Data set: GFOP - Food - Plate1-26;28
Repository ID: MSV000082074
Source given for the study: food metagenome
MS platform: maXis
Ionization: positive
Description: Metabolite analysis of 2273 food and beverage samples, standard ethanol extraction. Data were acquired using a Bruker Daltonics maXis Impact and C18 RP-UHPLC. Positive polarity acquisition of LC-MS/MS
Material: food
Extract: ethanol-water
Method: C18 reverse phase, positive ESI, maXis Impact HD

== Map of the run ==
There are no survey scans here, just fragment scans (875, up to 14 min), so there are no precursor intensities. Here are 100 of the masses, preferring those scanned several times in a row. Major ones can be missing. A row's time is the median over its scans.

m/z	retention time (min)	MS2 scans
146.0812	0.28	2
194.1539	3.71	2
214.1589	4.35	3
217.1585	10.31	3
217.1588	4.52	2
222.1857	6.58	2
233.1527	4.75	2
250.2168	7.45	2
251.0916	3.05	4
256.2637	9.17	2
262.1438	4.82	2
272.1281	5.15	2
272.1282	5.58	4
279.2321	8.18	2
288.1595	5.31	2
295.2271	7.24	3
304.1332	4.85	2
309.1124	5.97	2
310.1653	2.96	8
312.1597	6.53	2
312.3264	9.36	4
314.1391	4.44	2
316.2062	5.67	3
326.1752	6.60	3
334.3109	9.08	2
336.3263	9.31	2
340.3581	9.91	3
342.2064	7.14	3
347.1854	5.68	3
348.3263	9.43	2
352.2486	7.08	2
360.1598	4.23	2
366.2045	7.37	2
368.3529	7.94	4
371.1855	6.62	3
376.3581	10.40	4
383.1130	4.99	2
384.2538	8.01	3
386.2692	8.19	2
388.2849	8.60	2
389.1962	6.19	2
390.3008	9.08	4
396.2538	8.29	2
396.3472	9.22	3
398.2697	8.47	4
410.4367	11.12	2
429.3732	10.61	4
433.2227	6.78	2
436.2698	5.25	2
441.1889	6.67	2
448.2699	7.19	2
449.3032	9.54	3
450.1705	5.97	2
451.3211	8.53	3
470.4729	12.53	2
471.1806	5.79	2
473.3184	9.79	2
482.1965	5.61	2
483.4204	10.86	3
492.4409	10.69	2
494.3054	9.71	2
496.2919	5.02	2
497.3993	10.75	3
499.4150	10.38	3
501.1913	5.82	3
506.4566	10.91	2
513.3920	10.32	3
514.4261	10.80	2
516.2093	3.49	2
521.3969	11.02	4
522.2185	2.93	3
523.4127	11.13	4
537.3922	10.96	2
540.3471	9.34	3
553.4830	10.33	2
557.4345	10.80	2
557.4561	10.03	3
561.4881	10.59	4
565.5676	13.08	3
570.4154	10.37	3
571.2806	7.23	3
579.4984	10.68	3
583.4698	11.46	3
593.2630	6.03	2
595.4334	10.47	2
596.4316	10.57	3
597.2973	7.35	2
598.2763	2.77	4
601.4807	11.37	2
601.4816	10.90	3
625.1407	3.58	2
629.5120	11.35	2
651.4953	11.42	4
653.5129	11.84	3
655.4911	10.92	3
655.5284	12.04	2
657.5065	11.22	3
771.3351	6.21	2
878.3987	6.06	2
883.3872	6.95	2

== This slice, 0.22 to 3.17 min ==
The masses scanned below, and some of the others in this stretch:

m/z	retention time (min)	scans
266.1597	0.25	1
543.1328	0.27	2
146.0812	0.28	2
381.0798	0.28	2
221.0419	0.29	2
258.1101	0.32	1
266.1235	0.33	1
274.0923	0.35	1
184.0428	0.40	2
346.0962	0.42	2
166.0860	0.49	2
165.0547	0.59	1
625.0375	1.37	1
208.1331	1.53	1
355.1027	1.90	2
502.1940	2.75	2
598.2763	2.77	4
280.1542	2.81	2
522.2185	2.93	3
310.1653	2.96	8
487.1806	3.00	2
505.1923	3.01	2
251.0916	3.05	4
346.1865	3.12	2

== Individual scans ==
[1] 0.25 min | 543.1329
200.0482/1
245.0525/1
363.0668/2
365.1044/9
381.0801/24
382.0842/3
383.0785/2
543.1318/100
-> C21H28NaO15+; most likely C21H28O15 as [M+Na]+. No structure assigned.
Peak formulas, by exact mass:
- m/z 543.1318 C21H28NaO15+ precursor
- m/z 383.0785 C11H20NaO13+
- m/z 381.0801 C15H18NaO10+
- m/z 365.1044 C12H22NaO11+

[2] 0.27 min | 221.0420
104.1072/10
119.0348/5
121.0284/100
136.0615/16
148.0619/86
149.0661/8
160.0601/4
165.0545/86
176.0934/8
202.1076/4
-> By mass alone: 119.0348 C5H3N4+.

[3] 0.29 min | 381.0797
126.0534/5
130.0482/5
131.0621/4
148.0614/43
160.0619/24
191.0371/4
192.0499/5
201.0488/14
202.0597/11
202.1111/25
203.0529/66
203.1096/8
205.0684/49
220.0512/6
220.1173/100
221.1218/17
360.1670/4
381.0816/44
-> Tentative composition C15H18NaO10+. This scan alone may not settle the call. Much of the strong signal is not assigned to this ion.

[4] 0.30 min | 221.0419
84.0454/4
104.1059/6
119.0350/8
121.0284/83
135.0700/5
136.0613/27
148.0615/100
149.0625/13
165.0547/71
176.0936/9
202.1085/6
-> By mass alone: 119.0350 C5H3N4+.

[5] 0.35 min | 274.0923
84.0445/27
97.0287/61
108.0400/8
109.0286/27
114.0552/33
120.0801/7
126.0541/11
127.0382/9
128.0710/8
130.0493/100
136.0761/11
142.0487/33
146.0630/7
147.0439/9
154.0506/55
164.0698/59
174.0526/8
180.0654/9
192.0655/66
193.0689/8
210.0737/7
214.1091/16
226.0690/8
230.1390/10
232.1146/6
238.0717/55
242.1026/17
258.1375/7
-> Composition C11H16NO7+; not identified further.
Structure candidates for C11H17NO8 [M+H-H2O]+, most likely first:
- N-Fructosyl pyroglutamate, O=C(O)C1CCC(=O)N1CC1(O)OC(CO)C(O)C1O: 0.12
- O=C(O)C1CCC(=O)N1CC1(O)OCC(O)C(O)C1O: 0.07
- O=C(CN1C(=O)CCC1C(=O)O)C(O)C(O)C(O)CO: 0.04
- none of these: 0.77
Peak formulas, by exact mass:
- m/z 238.0717 C11H12NO5+ loss of 2 H2O
- m/z 192.0655 C10H10NO3+
- m/z 180.0654 C9H10NO3+ loss of C2H6O4
- m/z 164.0698 C9H10NO2+
- m/z 154.0506 C7H8NO3+
- m/z 147.0439 C9H7O2+
- m/z 136.0761 C8H10NO+
- m/z 130.0493 C5H8NO3+
- m/z 128.0710 C6H10NO2+
- m/z 127.0382 C6H7O3+
- m/z 126.0541 C6H8NO2+
- m/z 120.0801 C8H10N+
- m/z 114.0552 C5H8NO2+
- m/z 109.0286 C6H5O2+
- m/z 97.0287 C5H5O2+
- m/z 84.0445 C4H6NO+

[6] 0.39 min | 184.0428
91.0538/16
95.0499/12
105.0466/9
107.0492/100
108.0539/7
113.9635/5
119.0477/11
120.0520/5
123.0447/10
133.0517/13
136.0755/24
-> Composition C8H10NO2S+; not identified further.
Peak formulas, by exact mass:
- m/z 136.0755 C8H10NO+ loss of OS
- m/z 133.0517 C8H7NO+•
- m/z 123.0447 C7H7O2+ loss of CH3NS
- m/z 113.9635 C3NO2S+ loss of C5H10
- m/z 107.0492 C7H7O+ loss of CH3NOS
- m/z 95.0499 C6H7O+ loss of C2H3NOS
- m/z 91.0538 C7H7+ loss of CH3NO2S

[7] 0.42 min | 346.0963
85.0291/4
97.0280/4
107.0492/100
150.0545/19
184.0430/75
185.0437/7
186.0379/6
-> Tentatively p-Hydroxybenzyldesulphoglucosinolate, OCC1OC(SC(Cc2ccc(O)cc2)=NO)C(O)C(O)C1O (C14H19NO7S, [M+H]+).
Structure candidates for C14H19NO7S [M+H]+, most likely first:
- p-Hydroxybenzyldesulphoglucosinolate, OCC1OC(SC(Cc2ccc(O)cc2)=NO)C(O)C(O)C1O: 0.56
- none of these: 0.44
Peak formulas, by exact mass:
- m/z 186.0379 C11H8NS+
- m/z 184.0430 C8H10NO2S+
- m/z 150.0545 C8H8NO2+
- m/z 107.0492 C7H7O+
- m/z 97.0280 C5H5O2+
- m/z 85.0291 C4H5O2+

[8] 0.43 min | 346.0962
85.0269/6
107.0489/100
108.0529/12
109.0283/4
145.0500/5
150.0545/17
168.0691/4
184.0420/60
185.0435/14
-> Tentatively p-Hydroxybenzyldesulphoglucosinolate, OCC1OC(SC(Cc2ccc(O)cc2)=NO)C(O)C(O)C1O (C14H19NO7S, [M+H]+).
Structure candidates for C14H19NO7S [M+H]+, most likely first:
- p-Hydroxybenzyldesulphoglucosinolate, OCC1OC(SC(Cc2ccc(O)cc2)=NO)C(O)C(O)C1O: 0.56
- none of these: 0.44
Peak formulas, by exact mass:
- m/z 184.0420 C8H10NO2S+
- m/z 168.0691 C5H14NO3S+
- m/z 150.0545 C8H8NO2+
- m/z 145.0500 C6H9O4+
- m/z 109.0283 C6H5O2+
- m/z 107.0489 C7H7O+

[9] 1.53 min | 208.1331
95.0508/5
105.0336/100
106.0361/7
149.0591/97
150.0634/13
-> Tentatively Benzoylcholine, C[N+](C)(C)CCOC(=O)c1ccccc1 (C12H18NO2, [M]+). Likely class: Benzene and substituted derivatives.
Structure candidates for C12H18NO2 [M]+, most likely first:
- Benzoylcholine, C[N+](C)(C)CCOC(=O)c1ccccc1: 0.67
- none of these: 0.33
Peak formulas, by exact mass:
- m/z 149.0591 C9H9O2+ loss of C3H9N
- m/z 105.0336 C7H5O+

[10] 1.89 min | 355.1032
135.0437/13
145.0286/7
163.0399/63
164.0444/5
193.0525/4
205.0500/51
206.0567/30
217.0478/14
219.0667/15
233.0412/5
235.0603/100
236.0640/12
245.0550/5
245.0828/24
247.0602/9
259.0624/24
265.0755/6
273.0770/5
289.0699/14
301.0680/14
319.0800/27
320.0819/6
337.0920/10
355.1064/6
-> [M+H]+ of C16H18O9; probably Isobiflorin, Cc1cc(=O)c2c(O)cc(O)c(C3OC(CO)C(O)C(O)C3O)c2o1 or a near isomer.
Structure candidates for C16H18O9 [M+H]+, most likely first:
- Isobiflorin, Cc1cc(=O)c2c(O)cc(O)c(C3OC(CO)C(O)C(O)C3O)c2o1: 0.42
- Biflorin, Cc1cc(=O)c2c(O)c(C3OC(CO)C(O)C(O)C3O)c(O)cc2o1: 0.13
- Cc1cc(=O)c2c(O)cc(O)c(C3OC(C(O)CO)C(O)C3O)c2o1 (in silico): 0.03
- none of these: 0.42
Peak formulas, by exact mass:
- m/z 355.1064 C16H19O9+ precursor
- m/z 337.0920 C16H17O8+ loss of H2O
- m/z 319.0800 C16H15O7+ loss of 2 H2O
- m/z 289.0699 C15H13O6+
- m/z 247.0602 C13H11O5+
- m/z 235.0603 C12H11O5+
- m/z 206.0567 C11H10O4+•
- m/z 205.0500 C11H9O4+
- m/z 145.0286 C9H5O2+
- m/z 135.0437 C8H7O2+

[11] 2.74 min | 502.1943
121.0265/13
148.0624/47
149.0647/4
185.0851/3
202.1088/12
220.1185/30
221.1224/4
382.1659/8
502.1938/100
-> Tentative composition C23H28N5O8+.
Peak formulas, by exact mass:
- m/z 502.1938 C23H28N5O8+ precursor
- m/z 202.1088 C10H12N5+
- m/z 148.0624 C6H6N5+
- m/z 121.0265 C5H3N3O+•

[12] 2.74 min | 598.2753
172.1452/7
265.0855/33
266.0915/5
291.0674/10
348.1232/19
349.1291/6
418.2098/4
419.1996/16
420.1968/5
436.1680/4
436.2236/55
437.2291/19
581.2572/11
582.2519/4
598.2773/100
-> C31H40N3O9+; most likely C31H39N3O9 as [M+H]+. No structure assigned. Likely class: Organooxygen compounds. This scan alone may not settle the call.
Structure candidates for C31H39N3O9 [M+H]+, most likely first:
- O=C1C=Cc2ccc(OC3OC(CO)C(O)C(O)C3O)c(c2)Oc2ccc(cc2)C=CC(=O)NCCCNCCCCN1: 0.41
- O=C1C=Cc2ccc(cc2)Oc2cc(ccc2OC2OC(CO)C(O)C(O)C2O)C=CC(=O)NCCCNCCCCN1 (in silico): 0.06
- none of these: 0.53
Peak formulas, by exact mass:
- m/z 598.2773 C31H40N3O9+ precursor
- m/z 436.2236 C25H30N3O4+
- m/z 419.1996 C30H27O2+
- m/z 348.1232 C21H18NO4+
- m/z 265.0855 C17H13O3+
- m/z 172.1452 C8H18N3O+

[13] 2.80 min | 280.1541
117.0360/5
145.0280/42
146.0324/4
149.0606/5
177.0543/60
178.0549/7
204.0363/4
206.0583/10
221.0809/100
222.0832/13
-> [M]+ of C15H22NO4, probably Feruloylcholine, COc1cc(C=CC(=O)OCC[N+](C)(C)C)ccc1O. Likely class: Cinnamic acids and derivatives.
Structure candidates for C15H22NO4 [M]+, most likely first:
- Feruloylcholine, COc1cc(C=CC(=O)OCC[N+](C)(C)C)ccc1O: 0.77
- COc1ccc(C=CC(=O)OCC[N+](C)(C)C)cc1O: 0.05
- none of these: 0.18
Peak formulas, by exact mass:
- m/z 221.0809 C12H13O4+ (*CCOC(=O)C=Cc1ccc(O)c(OC)c1)
- m/z 177.0543 C10H9O3+ feruloyl acylium
- m/z 149.0606 C9H9O2+ (*C=Cc1ccc(O)c(OC)c1)
- m/z 145.0280 C9H5O2+

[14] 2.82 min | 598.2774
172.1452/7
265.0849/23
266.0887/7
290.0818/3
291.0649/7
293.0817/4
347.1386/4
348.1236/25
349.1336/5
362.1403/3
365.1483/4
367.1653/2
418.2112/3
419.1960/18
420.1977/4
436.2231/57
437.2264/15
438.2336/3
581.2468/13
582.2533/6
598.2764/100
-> C31H40N3O9+; most likely C31H39N3O9 as [M+H]+. No structure assigned. Likely class: Organooxygen compounds.
Structure candidates for C31H39N3O9 [M+H]+, most likely first:
- O=C1C=Cc2ccc(OC3OC(CO)C(O)C(O)C3O)c(c2)Oc2ccc(cc2)C=CC(=O)NCCCNCCCCN1: 0.46
- O=C1C=Cc2ccc(cc2)Oc2cc(ccc2OC2OC(CO)C(O)C(O)C2O)C=CC(=O)NCCCNCCCCN1 (in silico): 0.06
- none of these: 0.48
Peak formulas, by exact mass:
- m/z 598.2764 C31H40N3O9+ precursor
- m/z 436.2231 C25H30N3O4+
- m/z 419.1960 C25H27N2O4+
- m/z 418.2112 C25H28N3O3+
- m/z 367.1653 C21H23N2O4+
- m/z 365.1483 C21H21N2O4+
- m/z 348.1236 C21H18NO4+
- m/z 347.1386 C21H19N2O3+
- m/z 293.0817 C18H13O4+
- m/z 291.0649 C18H11O4+
- m/z 290.0818 C18H12NO3+
- m/z 265.0849 C17H13O3+
- m/z 172.1452 C8H18N3O+

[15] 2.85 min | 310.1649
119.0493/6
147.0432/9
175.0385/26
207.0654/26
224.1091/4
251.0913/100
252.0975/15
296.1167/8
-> Tentative composition C16H24NO5+. This spectrum alone may not be enough to confirm it.
Peak formulas, by exact mass:
- m/z 251.0913 C13H15O5+ loss of C3H9N
- m/z 207.0654 C11H11O4+
- m/z 147.0432 C9H7O2+
- m/z 119.0493 C8H7O+

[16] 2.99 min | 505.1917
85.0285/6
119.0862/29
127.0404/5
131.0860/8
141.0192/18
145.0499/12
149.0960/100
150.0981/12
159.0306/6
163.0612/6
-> Tentative composition C22H33O13+. Another ion of the same compound would help confirm this.
Peak formulas, by exact mass:
- m/z 149.0960 C10H13O+
- m/z 145.0499 C6H9O4+
- m/z 131.0860 C10H11+
- m/z 119.0862 C9H11+
- m/z 85.0285 C4H5O2+

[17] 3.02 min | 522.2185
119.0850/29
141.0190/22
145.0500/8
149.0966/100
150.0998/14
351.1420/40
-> C22H36NO13+; most likely C22H32O13 as [M+NH4]+. No structure assigned. Likely class: Organooxygen compounds.
Peak formulas, by exact mass:
- m/z 149.0966 C10H13O+
- m/z 145.0500 C6H9O4+
- m/z 141.0190 C6H5O4+
- m/z 119.0850 C9H11+

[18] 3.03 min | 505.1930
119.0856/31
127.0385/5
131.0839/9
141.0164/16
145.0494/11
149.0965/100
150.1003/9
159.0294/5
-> Appears at about the same time as scan 17, and together they fit one molecule, C22H32O13, as [M+NH4]+ there and [M+H]+ here. That would make the ion C22H33O13+.
Peak formulas, by exact mass:
- m/z 159.0294 C6H7O5+
- m/z 149.0965 C10H13O+
- m/z 145.0494 C6H9O4+
- m/z 127.0385 C6H7O3+
- m/z 119.0856 C9H11+

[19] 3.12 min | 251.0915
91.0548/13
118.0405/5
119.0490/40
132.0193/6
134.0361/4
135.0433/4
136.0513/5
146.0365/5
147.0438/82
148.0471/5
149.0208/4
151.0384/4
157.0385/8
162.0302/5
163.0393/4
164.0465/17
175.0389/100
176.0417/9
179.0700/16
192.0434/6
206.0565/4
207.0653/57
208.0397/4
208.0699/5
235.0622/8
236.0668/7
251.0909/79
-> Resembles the [M+H]+ spectrum of Sinapic acid (COc1cc(C=CC(=O)O)cc(OC)c1O, m/z 225.0757); the precursor differs by +C2H2. So [M+H]+ of C13H14O5. Reads as C2H2 more (two carbons and a double bond). The link is tentative.
Peak formulas, by exact mass:
- m/z 251.0909 C13H15O5+ precursor
- m/z 207.0653 C11H11O4+ loss of C2H4O
- m/z 179.0700 C10H11O3+ loss of C3H4O2
- m/z 175.0389 C10H7O3+ loss of C3H8O2
- m/z 164.0465 C9H8O3+•
- m/z 151.0384 C8H7O3+
- m/z 147.0438 C9H7O2+
- m/z 135.0433 C8H7O2+
- m/z 119.0490 C8H7O+

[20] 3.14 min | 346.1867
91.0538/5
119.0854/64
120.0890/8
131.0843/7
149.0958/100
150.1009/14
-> C16H28NO7+; most likely C16H24O7 as [M+NH4]+. No structure assigned.
Structure candidates for C16H24O7 [M+NH4]+, most likely first:
- CC(CO)c1ccc(COC2OC(CO)C(O)C(O)C2O)cc1: 0.08
- 3-Hydroxy-4-isopropylbenzyl alcohol 3-glucoside, CC(C)c1ccc(CO)cc1OC1OC(CO)C(O)C(O)C1O: 0.03
- none of these: 0.89
Peak formulas, by exact mass:
- m/z 149.0958 C10H13O+
- m/z 119.0854 C9H11+
- m/z 91.0538 C7H7+

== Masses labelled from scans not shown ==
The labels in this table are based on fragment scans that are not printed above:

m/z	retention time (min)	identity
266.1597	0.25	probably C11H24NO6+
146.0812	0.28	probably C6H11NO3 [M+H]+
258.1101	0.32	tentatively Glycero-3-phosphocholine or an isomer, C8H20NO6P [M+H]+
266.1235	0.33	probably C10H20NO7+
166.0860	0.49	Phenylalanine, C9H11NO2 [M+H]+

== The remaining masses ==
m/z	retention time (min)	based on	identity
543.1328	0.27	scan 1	probably C21H28O15 [M+Na]+
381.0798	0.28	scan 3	tentatively C15H18NaO10+ (the spectrum may be mixed)
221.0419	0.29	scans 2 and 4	unassigned
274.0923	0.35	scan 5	C11H16NO7+
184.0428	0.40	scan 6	C8H10NO2S+
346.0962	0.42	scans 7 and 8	tentatively p-Hydroxybenzyldesulphoglucosinolate, C14H19NO7S [M+H]+
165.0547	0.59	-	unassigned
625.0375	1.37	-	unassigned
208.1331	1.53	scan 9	tentatively Benzoylcholine, C12H18NO2 [M]+
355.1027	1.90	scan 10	likely Isobiflorin or an isomer, C16H18O9 [M+H]+
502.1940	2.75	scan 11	tentatively C23H28N5O8+
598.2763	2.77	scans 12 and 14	probably C31H39N3O9 [M+H]+
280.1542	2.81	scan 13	likely Feruloylcholine, C15H22NO4 [M]+
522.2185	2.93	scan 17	probably C22H32O13 [M+NH4]+
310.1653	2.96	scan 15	tentatively C16H24NO5+
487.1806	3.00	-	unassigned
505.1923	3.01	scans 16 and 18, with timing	probably [M+H]+ of the molecule that gives 522.2185 (C22H32O13)
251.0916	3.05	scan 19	probably C13H14O5 [M+H]+
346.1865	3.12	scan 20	probably C16H24O7 [M+NH4]+

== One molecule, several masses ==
- At 2.93 min, 2 masses probably come from one molecule, C22H32O13: 522.2185 [M+NH4]+ and 505.1923 [M+H]+.